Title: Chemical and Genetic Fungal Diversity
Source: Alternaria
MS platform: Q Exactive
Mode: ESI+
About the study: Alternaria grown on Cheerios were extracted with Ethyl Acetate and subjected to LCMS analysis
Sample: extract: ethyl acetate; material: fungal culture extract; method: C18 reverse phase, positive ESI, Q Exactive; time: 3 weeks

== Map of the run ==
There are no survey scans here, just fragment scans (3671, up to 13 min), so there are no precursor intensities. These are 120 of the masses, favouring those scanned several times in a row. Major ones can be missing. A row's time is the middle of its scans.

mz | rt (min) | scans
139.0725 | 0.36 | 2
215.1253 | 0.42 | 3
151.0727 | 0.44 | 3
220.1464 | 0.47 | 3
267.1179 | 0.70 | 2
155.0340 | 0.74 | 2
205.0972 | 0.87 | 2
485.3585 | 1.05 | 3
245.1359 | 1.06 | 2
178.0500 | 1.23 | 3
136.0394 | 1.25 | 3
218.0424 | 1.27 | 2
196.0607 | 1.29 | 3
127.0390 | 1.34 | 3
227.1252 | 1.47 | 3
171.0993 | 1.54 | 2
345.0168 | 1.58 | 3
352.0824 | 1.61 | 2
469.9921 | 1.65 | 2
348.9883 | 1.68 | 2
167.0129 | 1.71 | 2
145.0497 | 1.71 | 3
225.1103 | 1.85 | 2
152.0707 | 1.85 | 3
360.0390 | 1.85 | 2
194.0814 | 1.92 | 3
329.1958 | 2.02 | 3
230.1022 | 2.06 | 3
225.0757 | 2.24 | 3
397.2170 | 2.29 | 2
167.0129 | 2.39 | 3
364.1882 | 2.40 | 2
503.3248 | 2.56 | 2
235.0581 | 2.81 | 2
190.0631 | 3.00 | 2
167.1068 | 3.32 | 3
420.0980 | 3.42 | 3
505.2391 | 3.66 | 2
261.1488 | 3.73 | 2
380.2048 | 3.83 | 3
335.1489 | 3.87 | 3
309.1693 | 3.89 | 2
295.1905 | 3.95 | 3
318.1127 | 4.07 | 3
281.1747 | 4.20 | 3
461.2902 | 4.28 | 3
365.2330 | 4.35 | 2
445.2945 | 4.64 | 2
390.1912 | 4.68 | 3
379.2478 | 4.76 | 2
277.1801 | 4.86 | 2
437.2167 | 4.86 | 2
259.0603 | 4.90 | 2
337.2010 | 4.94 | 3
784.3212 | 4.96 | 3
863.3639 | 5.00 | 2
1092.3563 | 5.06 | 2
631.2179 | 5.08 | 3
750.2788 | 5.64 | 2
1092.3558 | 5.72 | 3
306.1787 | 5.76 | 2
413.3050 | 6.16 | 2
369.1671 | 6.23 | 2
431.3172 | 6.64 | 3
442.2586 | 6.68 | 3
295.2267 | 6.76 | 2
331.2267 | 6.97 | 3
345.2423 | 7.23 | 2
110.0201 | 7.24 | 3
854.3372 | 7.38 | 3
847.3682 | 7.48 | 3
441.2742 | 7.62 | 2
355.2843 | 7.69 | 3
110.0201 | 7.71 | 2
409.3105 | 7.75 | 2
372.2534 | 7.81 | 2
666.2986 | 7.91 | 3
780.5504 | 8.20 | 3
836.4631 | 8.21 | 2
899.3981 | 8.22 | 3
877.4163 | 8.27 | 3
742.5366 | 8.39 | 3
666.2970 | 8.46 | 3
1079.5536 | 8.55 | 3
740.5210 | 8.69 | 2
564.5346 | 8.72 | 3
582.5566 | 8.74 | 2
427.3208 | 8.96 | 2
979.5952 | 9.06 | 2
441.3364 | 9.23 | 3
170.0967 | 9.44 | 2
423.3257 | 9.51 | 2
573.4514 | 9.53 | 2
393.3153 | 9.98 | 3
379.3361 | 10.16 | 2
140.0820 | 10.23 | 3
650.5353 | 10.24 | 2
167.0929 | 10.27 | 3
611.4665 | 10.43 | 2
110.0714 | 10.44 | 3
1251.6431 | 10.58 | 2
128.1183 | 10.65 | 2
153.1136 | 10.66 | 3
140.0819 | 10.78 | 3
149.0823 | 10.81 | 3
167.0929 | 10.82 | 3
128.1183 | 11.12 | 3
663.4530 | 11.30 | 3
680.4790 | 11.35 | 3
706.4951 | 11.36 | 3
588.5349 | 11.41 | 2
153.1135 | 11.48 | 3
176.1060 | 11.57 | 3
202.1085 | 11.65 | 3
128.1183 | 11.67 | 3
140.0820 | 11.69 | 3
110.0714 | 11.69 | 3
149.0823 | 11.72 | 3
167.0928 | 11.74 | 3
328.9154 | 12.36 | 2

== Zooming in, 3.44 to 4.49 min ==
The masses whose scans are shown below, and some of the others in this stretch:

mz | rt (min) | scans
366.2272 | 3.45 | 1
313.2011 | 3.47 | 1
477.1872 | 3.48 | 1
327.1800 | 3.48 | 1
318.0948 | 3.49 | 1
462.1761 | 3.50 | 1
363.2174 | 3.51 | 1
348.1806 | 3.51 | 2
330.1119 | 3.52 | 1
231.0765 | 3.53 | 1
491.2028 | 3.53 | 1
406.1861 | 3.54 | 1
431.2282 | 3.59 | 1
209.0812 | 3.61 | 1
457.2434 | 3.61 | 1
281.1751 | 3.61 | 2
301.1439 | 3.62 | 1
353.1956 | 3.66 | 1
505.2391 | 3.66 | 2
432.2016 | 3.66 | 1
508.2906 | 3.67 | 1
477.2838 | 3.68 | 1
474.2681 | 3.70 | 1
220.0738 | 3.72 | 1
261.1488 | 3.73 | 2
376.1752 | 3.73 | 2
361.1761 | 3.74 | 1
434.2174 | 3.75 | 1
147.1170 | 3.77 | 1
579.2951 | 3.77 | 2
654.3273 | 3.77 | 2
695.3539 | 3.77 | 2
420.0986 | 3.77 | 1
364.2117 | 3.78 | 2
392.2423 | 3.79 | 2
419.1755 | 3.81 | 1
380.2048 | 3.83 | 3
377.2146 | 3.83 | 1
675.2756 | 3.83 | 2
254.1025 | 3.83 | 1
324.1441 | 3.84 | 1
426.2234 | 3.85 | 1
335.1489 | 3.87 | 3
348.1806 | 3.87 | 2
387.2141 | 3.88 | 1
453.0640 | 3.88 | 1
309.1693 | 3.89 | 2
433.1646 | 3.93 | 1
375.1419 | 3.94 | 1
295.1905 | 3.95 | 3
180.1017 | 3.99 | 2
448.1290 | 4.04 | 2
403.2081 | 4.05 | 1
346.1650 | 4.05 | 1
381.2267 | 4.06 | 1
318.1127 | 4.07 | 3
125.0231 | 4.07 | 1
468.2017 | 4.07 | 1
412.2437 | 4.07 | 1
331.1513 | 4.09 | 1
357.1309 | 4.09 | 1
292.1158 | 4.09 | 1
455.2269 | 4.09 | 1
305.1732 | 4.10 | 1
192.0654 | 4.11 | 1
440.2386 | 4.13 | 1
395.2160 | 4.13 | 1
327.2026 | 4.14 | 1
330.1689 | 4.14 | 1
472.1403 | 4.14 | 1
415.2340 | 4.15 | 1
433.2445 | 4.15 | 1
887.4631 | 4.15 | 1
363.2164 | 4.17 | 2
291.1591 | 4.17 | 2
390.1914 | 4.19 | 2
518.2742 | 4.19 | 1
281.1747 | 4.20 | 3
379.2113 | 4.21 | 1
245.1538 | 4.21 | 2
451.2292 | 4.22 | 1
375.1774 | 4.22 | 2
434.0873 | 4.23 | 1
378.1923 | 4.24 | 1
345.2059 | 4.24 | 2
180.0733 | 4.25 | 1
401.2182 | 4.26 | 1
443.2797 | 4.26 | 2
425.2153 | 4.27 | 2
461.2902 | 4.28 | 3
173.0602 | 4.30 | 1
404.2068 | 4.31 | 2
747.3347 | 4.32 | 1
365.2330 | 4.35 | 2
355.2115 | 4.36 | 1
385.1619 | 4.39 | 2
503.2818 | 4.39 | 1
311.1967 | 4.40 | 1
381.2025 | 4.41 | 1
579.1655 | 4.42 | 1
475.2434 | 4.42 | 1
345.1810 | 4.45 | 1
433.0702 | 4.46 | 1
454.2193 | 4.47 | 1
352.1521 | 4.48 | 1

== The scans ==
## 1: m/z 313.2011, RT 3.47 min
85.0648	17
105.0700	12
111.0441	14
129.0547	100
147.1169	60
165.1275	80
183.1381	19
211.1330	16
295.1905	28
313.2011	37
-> Ion formula probably C17H29O5+.
Assigned peaks:
313.2011: C17H29O5+ (precursor)
295.1905: C17H27O4+
211.1330: C12H19O3+
183.1381: C11H19O2+
165.1275: C11H17O+
147.1169: C11H15+
129.0547: C6H9O3+
111.0441: C6H7O2+
105.0700: C8H9+
85.0648: C5H9O+

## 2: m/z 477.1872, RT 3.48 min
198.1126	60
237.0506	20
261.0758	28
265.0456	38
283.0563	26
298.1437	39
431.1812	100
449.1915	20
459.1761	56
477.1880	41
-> Ion C23H29N2O9+, likely [M+H]+ of C23H28N2O9; structure open.
Assigned peaks:
477.1880: C23H29N2O9+ (precursor)
459.1761: C23H27N2O8+
449.1915: C22H29N2O8+
431.1812: C22H27N2O7+
298.1437: C18H20NO3+
283.0563: C11H11N2O7+
265.0456: C11H9N2O6+
261.0758: C14H13O5+
237.0506: C10H9N2O5+
198.1126: C10H16NO3+

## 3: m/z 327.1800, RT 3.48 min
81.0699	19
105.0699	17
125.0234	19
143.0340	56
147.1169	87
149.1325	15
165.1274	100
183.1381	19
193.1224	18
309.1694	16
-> The ion is C17H27O6+.
Assigned peaks:
309.1694: C17H25O5+
193.1224: C12H17O2+
183.1381: C11H19O2+
165.1274: C11H17O+
149.1325: C11H17+
147.1169: C11H15+
143.0340: C6H7O4+
125.0234: C6H5O3+
105.0699: C8H9+
81.0699: C6H9+

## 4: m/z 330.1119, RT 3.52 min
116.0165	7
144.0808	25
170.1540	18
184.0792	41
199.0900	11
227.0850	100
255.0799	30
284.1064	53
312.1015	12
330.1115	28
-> Ion formula probably C13H20N3O5S+.
Assigned peaks:
330.1115: C13H20N3O5S+ (precursor)
312.1015: C13H18N3O4S+
284.1064: C12H18N3O3S+
255.0799: C11H15N2O3S+
227.0850: C10H15N2O2S+
199.0900: C9H15N2OS+
184.0792: C9H14NOS+
170.1540: C10H20NO+
144.0808: C10H10N+
116.0165: C4H6NOS+

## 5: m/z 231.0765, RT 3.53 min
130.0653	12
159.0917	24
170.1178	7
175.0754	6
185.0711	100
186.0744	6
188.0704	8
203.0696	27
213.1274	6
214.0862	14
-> The ion is C12H11N2O3+.
Assigned peaks:
188.0704: C11H10NO2+
185.0711: C11H9N2O+
175.0754: C11H11O2+
159.0917: C10H11N2+
130.0653: C9H8N+

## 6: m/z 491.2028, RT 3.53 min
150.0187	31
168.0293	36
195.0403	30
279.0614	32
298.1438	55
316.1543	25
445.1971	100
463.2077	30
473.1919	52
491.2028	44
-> Ion C24H31N2O9+, likely [M+H]+ of C24H30N2O9; structure open.
Assigned peaks:
491.2028: C24H31N2O9+ (precursor)
473.1919: C24H29N2O8+
463.2077: C23H31N2O8+
445.1971: C23H29N2O7+
316.1543: C18H22NO4+
298.1438: C18H20NO3+
279.0614: C12H11N2O6+
195.0403: C8H7N2O4+
168.0293: C7H6NO4+
150.0187: C7H4NO3+

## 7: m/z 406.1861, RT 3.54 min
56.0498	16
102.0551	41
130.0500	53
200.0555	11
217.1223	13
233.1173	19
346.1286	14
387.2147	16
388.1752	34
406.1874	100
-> Ion C21H28NO7+, likely [M+H]+ of C21H27NO7; structure open.
Assigned peaks:
406.1874: C21H28NO7+ (precursor)
388.1752: C21H26NO6+
346.1286: C18H20NO6+
233.1173: C14H17O3+
217.1223: C14H17O2+
200.0555: C8H10NO5+
130.0500: C5H8NO3+
102.0551: C4H8NO2+
56.0498: C3H6N+

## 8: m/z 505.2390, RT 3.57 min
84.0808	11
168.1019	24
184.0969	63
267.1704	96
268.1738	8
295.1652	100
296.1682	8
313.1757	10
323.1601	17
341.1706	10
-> Best formula C22H36N2O11 as [M+H]+; not identified further.
Assigned peaks:
341.1706: C16H25N2O6+
323.1601: C16H23N2O5+
313.1757: C15H25N2O5+
295.1652: C15H23N2O4+
267.1704: C14H23N2O3+
184.0969: C9H14NO3+
168.1019: C9H14NO2+
84.0808: C5H10N+

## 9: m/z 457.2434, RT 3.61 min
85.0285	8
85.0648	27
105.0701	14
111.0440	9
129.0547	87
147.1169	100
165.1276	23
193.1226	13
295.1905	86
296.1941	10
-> Ion formula probably C23H37O9+.
Assigned peaks:
295.1905: C17H27O4+
193.1226: C12H17O2+
165.1276: C11H17O+
147.1169: C11H15+
129.0547: C6H9O3+
111.0440: C6H7O2+
105.0701: C8H9+
85.0648: C5H9O+
85.0285: C4H5O2+

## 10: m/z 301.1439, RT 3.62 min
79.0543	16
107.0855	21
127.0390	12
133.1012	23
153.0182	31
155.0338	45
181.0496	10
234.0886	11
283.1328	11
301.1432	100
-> The ion is C18H21O4+.
Assigned peaks:
301.1432: C18H21O4+ (precursor)
283.1328: C18H19O3+
234.0886: C13H14O4+•
181.0496: C9H9O4+
155.0338: C7H7O4+
153.0182: C7H5O4+
133.1012: C10H13+
127.0390: C6H7O3+
107.0855: C8H11+
79.0543: C6H7+

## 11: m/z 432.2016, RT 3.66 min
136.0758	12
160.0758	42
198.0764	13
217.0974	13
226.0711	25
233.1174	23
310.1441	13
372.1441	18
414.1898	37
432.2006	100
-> The ion is C23H30NO7+.
Assigned peaks:
432.2006: C23H30NO7+ (precursor)
372.1441: C20H22NO6+
310.1441: C19H20NO3+
233.1174: C14H17O3+
226.0711: C10H12NO5+
198.0764: C9H12NO4+
160.0758: C10H10NO+
136.0758: C8H10NO+

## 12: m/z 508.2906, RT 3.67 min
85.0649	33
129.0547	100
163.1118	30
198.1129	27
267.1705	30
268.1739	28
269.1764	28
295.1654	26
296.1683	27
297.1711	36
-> Ion formula probably C27H42NO8+.
Assigned peaks:
198.1129: C10H16NO3+
163.1118: C11H15O+
129.0547: C6H9O3+
85.0649: C5H9O+

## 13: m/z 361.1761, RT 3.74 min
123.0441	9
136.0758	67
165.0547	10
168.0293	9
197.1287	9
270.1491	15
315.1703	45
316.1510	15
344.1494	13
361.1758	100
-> Ion formula probably C19H25N2O5+.
Assigned peaks:
361.1758: C19H25N2O5+ (precursor)
344.1494: C19H22NO5+
315.1703: C18H23N2O3+
270.1491: C17H20NO2+
197.1287: C10H17N2O2+
168.0293: C7H6NO4+
165.0547: C9H9O3+
136.0758: C8H10NO+
123.0441: C7H7O2+

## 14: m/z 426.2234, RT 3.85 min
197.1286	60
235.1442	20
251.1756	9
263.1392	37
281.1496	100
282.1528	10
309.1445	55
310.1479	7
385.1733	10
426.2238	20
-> Ion formula probably C20H32N3O7+.
Assigned peaks:
426.2238: C20H32N3O7+ (precursor)
309.1445: C15H21N2O5+
281.1496: C14H21N2O4+
263.1392: C14H19N2O3+
251.1756: C14H23N2O2+
235.1442: C13H19N2O2+
197.1286: C10H17N2O2+

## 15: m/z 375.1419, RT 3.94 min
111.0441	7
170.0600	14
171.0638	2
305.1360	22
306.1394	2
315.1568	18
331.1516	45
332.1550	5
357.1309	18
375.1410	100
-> Ion C18H24NaO7+, likely [M+Na]+ of C18H24O7; structure open.
Assigned peaks:
375.1410: C18H24NaO7+ (precursor)
357.1309: C18H22NaO6+
331.1516: C17H24NaO5+
305.1360: C15H22NaO5+
111.0441: C6H7O2+

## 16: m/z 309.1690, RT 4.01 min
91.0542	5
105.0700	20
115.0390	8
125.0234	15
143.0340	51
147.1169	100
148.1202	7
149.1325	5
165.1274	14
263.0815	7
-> Losses from the precursor: C6H10O5 to 147.1169. Tentative formulas, best first: C17H25O5+, score 0.81. If C17H25O5+: assigned product ions: 165.1274 C11H17O+, 149.1325 C11H17+, 147.1169 C11H15+, 143.0340 C6H7O4+, 125.0234 C6H5O3+, 115.0390 C5H7O3+, 105.0700 C8H9+, 91.0542 C7H7+. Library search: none.

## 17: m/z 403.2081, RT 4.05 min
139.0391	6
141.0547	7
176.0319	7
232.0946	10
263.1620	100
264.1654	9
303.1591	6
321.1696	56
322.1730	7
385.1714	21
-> Fragments with one fitting formula: 141.0547 C7H9O3+, 139.0391 C7H7O3+. No formula scored well. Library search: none.

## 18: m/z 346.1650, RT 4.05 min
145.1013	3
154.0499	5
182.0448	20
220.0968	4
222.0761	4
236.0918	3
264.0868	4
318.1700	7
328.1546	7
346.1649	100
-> The ion is C19H24NO5+.
Assigned peaks:
346.1649: C19H24NO5+ (precursor)
328.1546: C19H22NO4+
318.1700: C18H24NO4+
264.0868: C13H14NO5+
236.0918: C12H14NO4+
222.0761: C11H12NO4+
220.0968: C12H14NO3+
182.0448: C8H8NO4+
154.0499: C7H8NO3+
145.1013: C11H13+

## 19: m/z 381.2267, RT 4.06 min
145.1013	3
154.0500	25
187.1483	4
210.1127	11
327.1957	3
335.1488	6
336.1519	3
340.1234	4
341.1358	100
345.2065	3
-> Ion formula probably C21H33O6+. This scan alone may not settle the call. Some main peaks are unassigned, so the spectrum may be mixed.

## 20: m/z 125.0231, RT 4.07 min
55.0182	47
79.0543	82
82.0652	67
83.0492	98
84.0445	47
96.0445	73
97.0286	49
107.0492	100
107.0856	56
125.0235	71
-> Losses from the precursor: CO to 97.0286. Fragments with one fitting formula: 97.0286 C5H5O2+, 55.0182 C3H3O+. No formula scored well. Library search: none.

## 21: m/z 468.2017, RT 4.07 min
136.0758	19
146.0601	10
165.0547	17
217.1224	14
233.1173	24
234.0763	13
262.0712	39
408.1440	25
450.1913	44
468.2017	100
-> Ion C26H30NO7+, likely [M+H]+ of C26H29NO7; structure open.
Assigned peaks:
468.2017: C26H30NO7+ (precursor)
450.1913: C26H28NO6+
408.1440: C23H22NO6+
262.0712: C13H12NO5+
234.0763: C12H12NO4+
233.1173: C14H17O3+
217.1224: C14H17O2+
165.0547: C9H9O3+
146.0601: C9H8NO+
136.0758: C8H10NO+

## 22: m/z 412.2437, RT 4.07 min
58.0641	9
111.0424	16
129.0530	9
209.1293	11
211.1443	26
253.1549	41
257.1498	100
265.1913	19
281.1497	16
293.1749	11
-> No formula scored well. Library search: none.

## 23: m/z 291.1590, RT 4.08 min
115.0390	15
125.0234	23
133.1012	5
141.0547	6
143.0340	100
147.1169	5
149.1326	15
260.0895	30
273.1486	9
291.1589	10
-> The ion is C17H23O4+.
Assigned peaks:
291.1589: C17H23O4+ (precursor)
273.1486: C17H21O3+
149.1326: C11H17+
147.1169: C11H15+
143.0340: C6H7O4+
141.0547: C7H9O3+
133.1012: C10H13+
125.0234: C6H5O3+
115.0390: C5H7O3+

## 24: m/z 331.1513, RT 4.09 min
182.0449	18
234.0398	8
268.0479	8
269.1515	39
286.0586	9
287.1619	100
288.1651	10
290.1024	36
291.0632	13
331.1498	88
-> The ion is C17H24NaO5+. This ion alone may not settle the call.
Assigned peaks:
331.1498: C17H24NaO5+ (precursor)
287.1619: C16H24NaO3+
269.1515: C16H22NaO2+

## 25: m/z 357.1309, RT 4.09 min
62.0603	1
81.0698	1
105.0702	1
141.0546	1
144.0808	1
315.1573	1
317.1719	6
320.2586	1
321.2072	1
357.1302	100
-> Ion formula probably C18H22NaO6+. This scan alone may not settle the call.

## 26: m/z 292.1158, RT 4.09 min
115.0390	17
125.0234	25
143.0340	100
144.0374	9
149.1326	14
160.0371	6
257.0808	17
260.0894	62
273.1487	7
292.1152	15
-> Ion C13H19NNaO5+, likely [M+Na]+ of C13H19NO5; structure open. This scan alone may not settle the call.
Assigned peaks:
292.1152: C13H19NNaO5+ (precursor)
260.0894: C12H15NNaO4+
160.0371: C7H7NNaO2+
149.1326: C11H17+
143.0340: C6H7O4+
125.0234: C6H5O3+
115.0390: C5H7O3+

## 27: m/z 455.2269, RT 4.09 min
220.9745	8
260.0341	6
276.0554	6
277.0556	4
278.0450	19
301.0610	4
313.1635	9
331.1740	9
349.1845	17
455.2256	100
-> Ion formula probably C22H32N4NaO5+. This scan alone may not settle the call.

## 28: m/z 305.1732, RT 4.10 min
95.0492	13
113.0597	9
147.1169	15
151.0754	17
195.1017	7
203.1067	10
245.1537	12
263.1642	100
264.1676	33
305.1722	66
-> Ion C16H26NaO4+, likely [M+Na]+ of C16H26O4; structure open. This scan alone may not settle the call.
Assigned peaks:
305.1722: C16H26NaO4+ (precursor)
263.1642: C16H23O3+
245.1537: C16H21O2+
203.1067: C13H15O2+
195.1017: C11H15O3+
151.0754: C9H11O2+
147.1169: C11H15+
113.0597: C6H9O2+
95.0492: C6H7O+

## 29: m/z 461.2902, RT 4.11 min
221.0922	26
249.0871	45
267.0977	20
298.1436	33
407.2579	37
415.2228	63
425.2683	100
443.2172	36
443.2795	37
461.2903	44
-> Ion formula probably C27H41O6+.

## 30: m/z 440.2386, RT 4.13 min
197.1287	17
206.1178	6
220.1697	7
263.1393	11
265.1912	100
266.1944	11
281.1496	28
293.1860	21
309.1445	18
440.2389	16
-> Tentative formulas, best first: C21H34N3O7+, score 0.36. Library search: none.

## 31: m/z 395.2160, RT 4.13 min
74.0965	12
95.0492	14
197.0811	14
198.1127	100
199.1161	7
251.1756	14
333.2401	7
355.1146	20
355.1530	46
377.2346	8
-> Ion formula probably C20H31N2O6+.
Assigned peaks:
251.1756: C14H23N2O2+
198.1127: C10H16NO3+
197.0811: C10H13O4+
95.0492: C6H7O+
74.0965: C4H12N+

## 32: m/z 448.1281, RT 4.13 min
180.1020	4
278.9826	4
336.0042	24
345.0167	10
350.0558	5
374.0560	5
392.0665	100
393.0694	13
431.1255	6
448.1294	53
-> Reads as metal adduct ion.

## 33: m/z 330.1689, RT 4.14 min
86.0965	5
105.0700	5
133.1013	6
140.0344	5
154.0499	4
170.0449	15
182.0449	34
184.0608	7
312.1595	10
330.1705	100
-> Ion C19H24NO4+, likely [M+H]+ of C19H23NO4; structure open.
Assigned peaks:
330.1705: C19H24NO4+ (precursor)
312.1595: C19H22NO3+
184.0608: C8H10NO4+
182.0449: C8H8NO4+
170.0449: C7H8NO4+
154.0499: C7H8NO3+
140.0344: C6H6NO3+
133.1013: C10H13+
105.0700: C8H9+
86.0965: C5H12N+

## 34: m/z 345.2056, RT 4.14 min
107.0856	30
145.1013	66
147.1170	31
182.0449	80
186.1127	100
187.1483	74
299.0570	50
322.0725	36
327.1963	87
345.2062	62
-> Losses from the precursor: H2O to 327.1963. Fragments with one fitting formula: 147.1170 C11H15+, 145.1013 C11H13+, 107.0856 C8H11+. No formula scored well. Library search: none.

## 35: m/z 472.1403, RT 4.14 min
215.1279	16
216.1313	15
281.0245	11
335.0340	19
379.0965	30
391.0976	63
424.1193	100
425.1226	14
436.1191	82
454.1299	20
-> Losses from the precursor: H2O to 454.1299, 2 H2O to 436.1191. No formula scored well. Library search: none.

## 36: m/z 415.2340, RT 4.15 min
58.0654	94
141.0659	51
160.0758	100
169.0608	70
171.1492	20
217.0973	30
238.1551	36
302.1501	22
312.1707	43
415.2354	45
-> [M+H]+ of C22H30N4O4; a weak lead is Tentoxin, CC(C)CC1NC(=O)C(C)N(C)C(=O)CNC(=O)C(=Cc2ccccc2)N(C)C1=O or something close to it.
Assigned peaks:
415.2354: C22H31N4O4+ (precursor)
312.1707: C18H22N3O2+
302.1501: C16H20N3O3+
238.1551: C12H20N3O2+
217.0973: C12H13N2O2+
171.1492: C9H19N2O+
169.0608: C7H9N2O3+
160.0758: C10H10NO+
141.0659: C6H9N2O2+
58.0654: C3H8N+

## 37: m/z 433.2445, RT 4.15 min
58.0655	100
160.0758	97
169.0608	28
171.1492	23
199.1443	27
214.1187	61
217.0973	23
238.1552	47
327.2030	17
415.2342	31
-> [M+H]+ of C22H32N4O5; a weak lead is CC(C)CC1NC(=O)C(C)N(C)C(=O)CNC(=O)C(C(O)c2ccccc2)N(C)C1=O or something close to it. Class: Carboxylic acids and derivatives.
Assigned peaks:
415.2342: C22H31N4O4+
327.2030: C15H27N4O4+
238.1552: C12H20N3O2+
217.0973: C12H13N2O2+
214.1187: C9H16N3O3+
199.1443: C10H19N2O2+
171.1492: C9H19N2O+
169.0608: C7H9N2O3+
160.0758: C10H10NO+
58.0655: C3H8N+

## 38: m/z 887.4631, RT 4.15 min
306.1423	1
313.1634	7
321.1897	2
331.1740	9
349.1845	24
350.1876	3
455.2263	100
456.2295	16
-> Appears at about the same time as scan 37, and together they fit one molecule, C22H32N4O5, as [M+H]+ there and [2M+Na]+ here. [2M+Na]+ of C22H32N4O5; a weak lead is CC(C)CC1NC(=O)C(C)N(C)C(=O)CNC(=O)C(C(O)c2ccccc2)N(C)C1=O or something close to it. This ion alone may not settle the call.
Assigned peaks:
331.1740: C15H24N4NaO3+
313.1634: C15H22N4NaO2+

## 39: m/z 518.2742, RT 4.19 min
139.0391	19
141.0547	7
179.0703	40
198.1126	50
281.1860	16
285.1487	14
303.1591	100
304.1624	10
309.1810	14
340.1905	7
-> Fragments with one fitting formula: 141.0547 C7H9O3+, 139.0391 C7H7O3+. No formula scored well. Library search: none.

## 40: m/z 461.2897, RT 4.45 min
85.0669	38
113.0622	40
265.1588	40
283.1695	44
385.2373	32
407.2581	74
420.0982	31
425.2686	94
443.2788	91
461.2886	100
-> Ion C27H41O6+, likely [M+H]+ of C27H40O6; structure open.
Assigned peaks:
461.2886: C27H41O6+ (precursor)
443.2788: C27H39O5+
425.2686: C27H37O4+
407.2581: C27H35O3+
385.2373: C24H33O4+
283.1695: C19H23O2+

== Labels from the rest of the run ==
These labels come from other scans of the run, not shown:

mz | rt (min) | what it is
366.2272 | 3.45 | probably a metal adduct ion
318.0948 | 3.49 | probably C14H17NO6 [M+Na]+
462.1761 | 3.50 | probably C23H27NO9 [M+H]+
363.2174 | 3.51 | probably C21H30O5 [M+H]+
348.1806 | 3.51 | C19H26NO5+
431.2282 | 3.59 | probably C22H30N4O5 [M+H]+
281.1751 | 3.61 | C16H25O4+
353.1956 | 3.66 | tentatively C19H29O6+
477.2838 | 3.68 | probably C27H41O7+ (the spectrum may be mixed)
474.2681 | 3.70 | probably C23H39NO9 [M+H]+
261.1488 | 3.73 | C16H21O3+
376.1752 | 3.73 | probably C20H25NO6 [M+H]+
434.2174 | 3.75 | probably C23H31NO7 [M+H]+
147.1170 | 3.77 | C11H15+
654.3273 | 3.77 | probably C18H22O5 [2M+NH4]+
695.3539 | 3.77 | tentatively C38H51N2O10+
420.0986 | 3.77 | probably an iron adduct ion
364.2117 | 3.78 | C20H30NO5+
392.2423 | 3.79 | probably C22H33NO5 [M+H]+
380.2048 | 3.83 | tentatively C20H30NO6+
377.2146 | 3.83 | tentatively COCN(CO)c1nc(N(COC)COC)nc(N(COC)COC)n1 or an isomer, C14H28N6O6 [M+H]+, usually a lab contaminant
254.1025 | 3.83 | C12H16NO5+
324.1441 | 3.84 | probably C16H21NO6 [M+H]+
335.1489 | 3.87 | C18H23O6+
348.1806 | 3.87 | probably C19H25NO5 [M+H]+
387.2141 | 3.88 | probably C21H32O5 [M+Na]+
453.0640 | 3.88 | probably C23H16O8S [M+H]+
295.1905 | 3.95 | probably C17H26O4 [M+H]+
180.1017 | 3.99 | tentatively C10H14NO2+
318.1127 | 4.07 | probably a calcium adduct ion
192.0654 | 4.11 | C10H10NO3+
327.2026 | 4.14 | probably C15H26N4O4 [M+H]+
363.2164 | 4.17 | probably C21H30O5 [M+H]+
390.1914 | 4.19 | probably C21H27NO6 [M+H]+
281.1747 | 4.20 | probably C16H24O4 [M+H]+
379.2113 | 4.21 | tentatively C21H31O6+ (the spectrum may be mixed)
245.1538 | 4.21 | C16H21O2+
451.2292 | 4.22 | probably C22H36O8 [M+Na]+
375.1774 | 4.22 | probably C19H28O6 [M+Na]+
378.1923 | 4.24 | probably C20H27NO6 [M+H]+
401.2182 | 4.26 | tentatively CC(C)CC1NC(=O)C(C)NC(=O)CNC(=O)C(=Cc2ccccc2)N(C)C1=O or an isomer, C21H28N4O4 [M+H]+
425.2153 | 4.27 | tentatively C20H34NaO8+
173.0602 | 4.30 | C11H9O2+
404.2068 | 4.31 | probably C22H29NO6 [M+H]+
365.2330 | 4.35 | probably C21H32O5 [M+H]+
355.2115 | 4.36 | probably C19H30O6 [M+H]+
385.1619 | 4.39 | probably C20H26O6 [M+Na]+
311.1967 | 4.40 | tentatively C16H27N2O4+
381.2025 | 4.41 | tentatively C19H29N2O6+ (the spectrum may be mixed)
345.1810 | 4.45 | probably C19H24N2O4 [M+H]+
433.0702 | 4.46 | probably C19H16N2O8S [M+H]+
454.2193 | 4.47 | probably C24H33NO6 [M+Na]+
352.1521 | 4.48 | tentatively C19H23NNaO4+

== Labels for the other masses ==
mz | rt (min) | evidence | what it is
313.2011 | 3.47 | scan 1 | tentatively C17H29O5+
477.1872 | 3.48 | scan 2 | probably C23H28N2O9 [M+H]+
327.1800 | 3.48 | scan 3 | C17H27O6+
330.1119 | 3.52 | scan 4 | tentatively C13H20N3O5S+
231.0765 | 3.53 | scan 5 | C12H11N2O3+
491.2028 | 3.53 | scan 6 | probably C24H30N2O9 [M+H]+
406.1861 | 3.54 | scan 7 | probably C21H27NO7 [M+H]+
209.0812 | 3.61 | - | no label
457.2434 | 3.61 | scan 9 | tentatively C23H37O9+
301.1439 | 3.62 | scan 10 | C18H21O4+
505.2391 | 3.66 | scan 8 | probably C22H36N2O11 [M+H]+
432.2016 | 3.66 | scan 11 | C23H30NO7+
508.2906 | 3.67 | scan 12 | tentatively C27H42NO8+
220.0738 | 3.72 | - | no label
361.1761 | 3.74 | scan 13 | tentatively C19H25N2O5+
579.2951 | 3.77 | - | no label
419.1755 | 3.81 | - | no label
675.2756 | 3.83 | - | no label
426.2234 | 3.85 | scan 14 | tentatively C20H32N3O7+
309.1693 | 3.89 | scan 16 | no label
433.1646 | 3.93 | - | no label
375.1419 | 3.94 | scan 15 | probably C18H24O7 [M+Na]+
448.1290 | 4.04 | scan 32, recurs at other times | probably a metal adduct ion (perhaps background, or a peak's tail)
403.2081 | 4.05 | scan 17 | no label
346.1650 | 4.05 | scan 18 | C19H24NO5+
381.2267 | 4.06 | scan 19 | tentatively C21H33O6+ (the spectrum may be mixed)
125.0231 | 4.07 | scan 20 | no label
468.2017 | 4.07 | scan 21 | probably C26H29NO7 [M+H]+
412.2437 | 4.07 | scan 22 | no label
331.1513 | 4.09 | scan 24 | probably C17H24NaO5+
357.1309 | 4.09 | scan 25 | tentatively C18H22NaO6+
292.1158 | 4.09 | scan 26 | probably C13H19NO5 [M+Na]+
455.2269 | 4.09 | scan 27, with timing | probably [M+Na]+ of the molecule that gives 433.2445 (C22H32N4O5)
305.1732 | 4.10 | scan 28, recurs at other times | probably C16H26O4 [M+Na]+ (perhaps background, or a peak's tail)
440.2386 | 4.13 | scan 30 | no label
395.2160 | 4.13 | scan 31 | tentatively C20H31N2O6+
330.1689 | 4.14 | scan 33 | probably C19H23NO4 [M+H]+
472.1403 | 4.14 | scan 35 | no label
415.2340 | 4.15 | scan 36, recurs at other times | tentatively Tentoxin or an isomer, C22H30N4O4 [M+H]+ (perhaps background, or a peak's tail)
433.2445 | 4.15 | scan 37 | tentatively CC(C)CC1NC(=O)C(C)N(C)C(=O)CNC(=O)C(C(O)c2ccccc2)N(C)C1=O or an isomer, C22H32N4O5 [M+H]+
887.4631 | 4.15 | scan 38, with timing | probably [2M+Na]+ of the molecule that gives 433.2445 (C22H32N4O5)
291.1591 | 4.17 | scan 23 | C17H23O4+
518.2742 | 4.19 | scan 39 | no label
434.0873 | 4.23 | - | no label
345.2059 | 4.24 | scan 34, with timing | probably [M+H-H2O]+ of the molecule that gives 363.2164 (C21H30O5)
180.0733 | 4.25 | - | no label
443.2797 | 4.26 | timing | probably [M+H-H2O]+ of the molecule that gives 461.2902 (C27H40O6)
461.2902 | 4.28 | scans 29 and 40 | probably C27H40O6 [M+H]+
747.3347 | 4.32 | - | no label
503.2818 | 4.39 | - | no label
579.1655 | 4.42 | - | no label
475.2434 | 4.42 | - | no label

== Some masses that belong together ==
- At 4.15 min, 3 masses probably come from one molecule, tentatively CC(C)CC1NC(=O)C(C)N(C)C(=O)CNC(=O)C(C(O)c2ccccc2)N(C)C1=O or an isomer (C22H32N4O5): 433.2445 [M+H]+, 455.2269 [M+Na]+ and 887.4631 [2M+Na]+.
- At 4.17 min, 2 masses probably come from one molecule, C21H30O5: 363.2164 [M+H]+ and 345.2059 [M+H-H2O]+.
- At 4.28 min, 2 masses probably come from one molecule, C27H40O6: 461.2902 [M+H]+ and 443.2797 [M+H-H2O]+.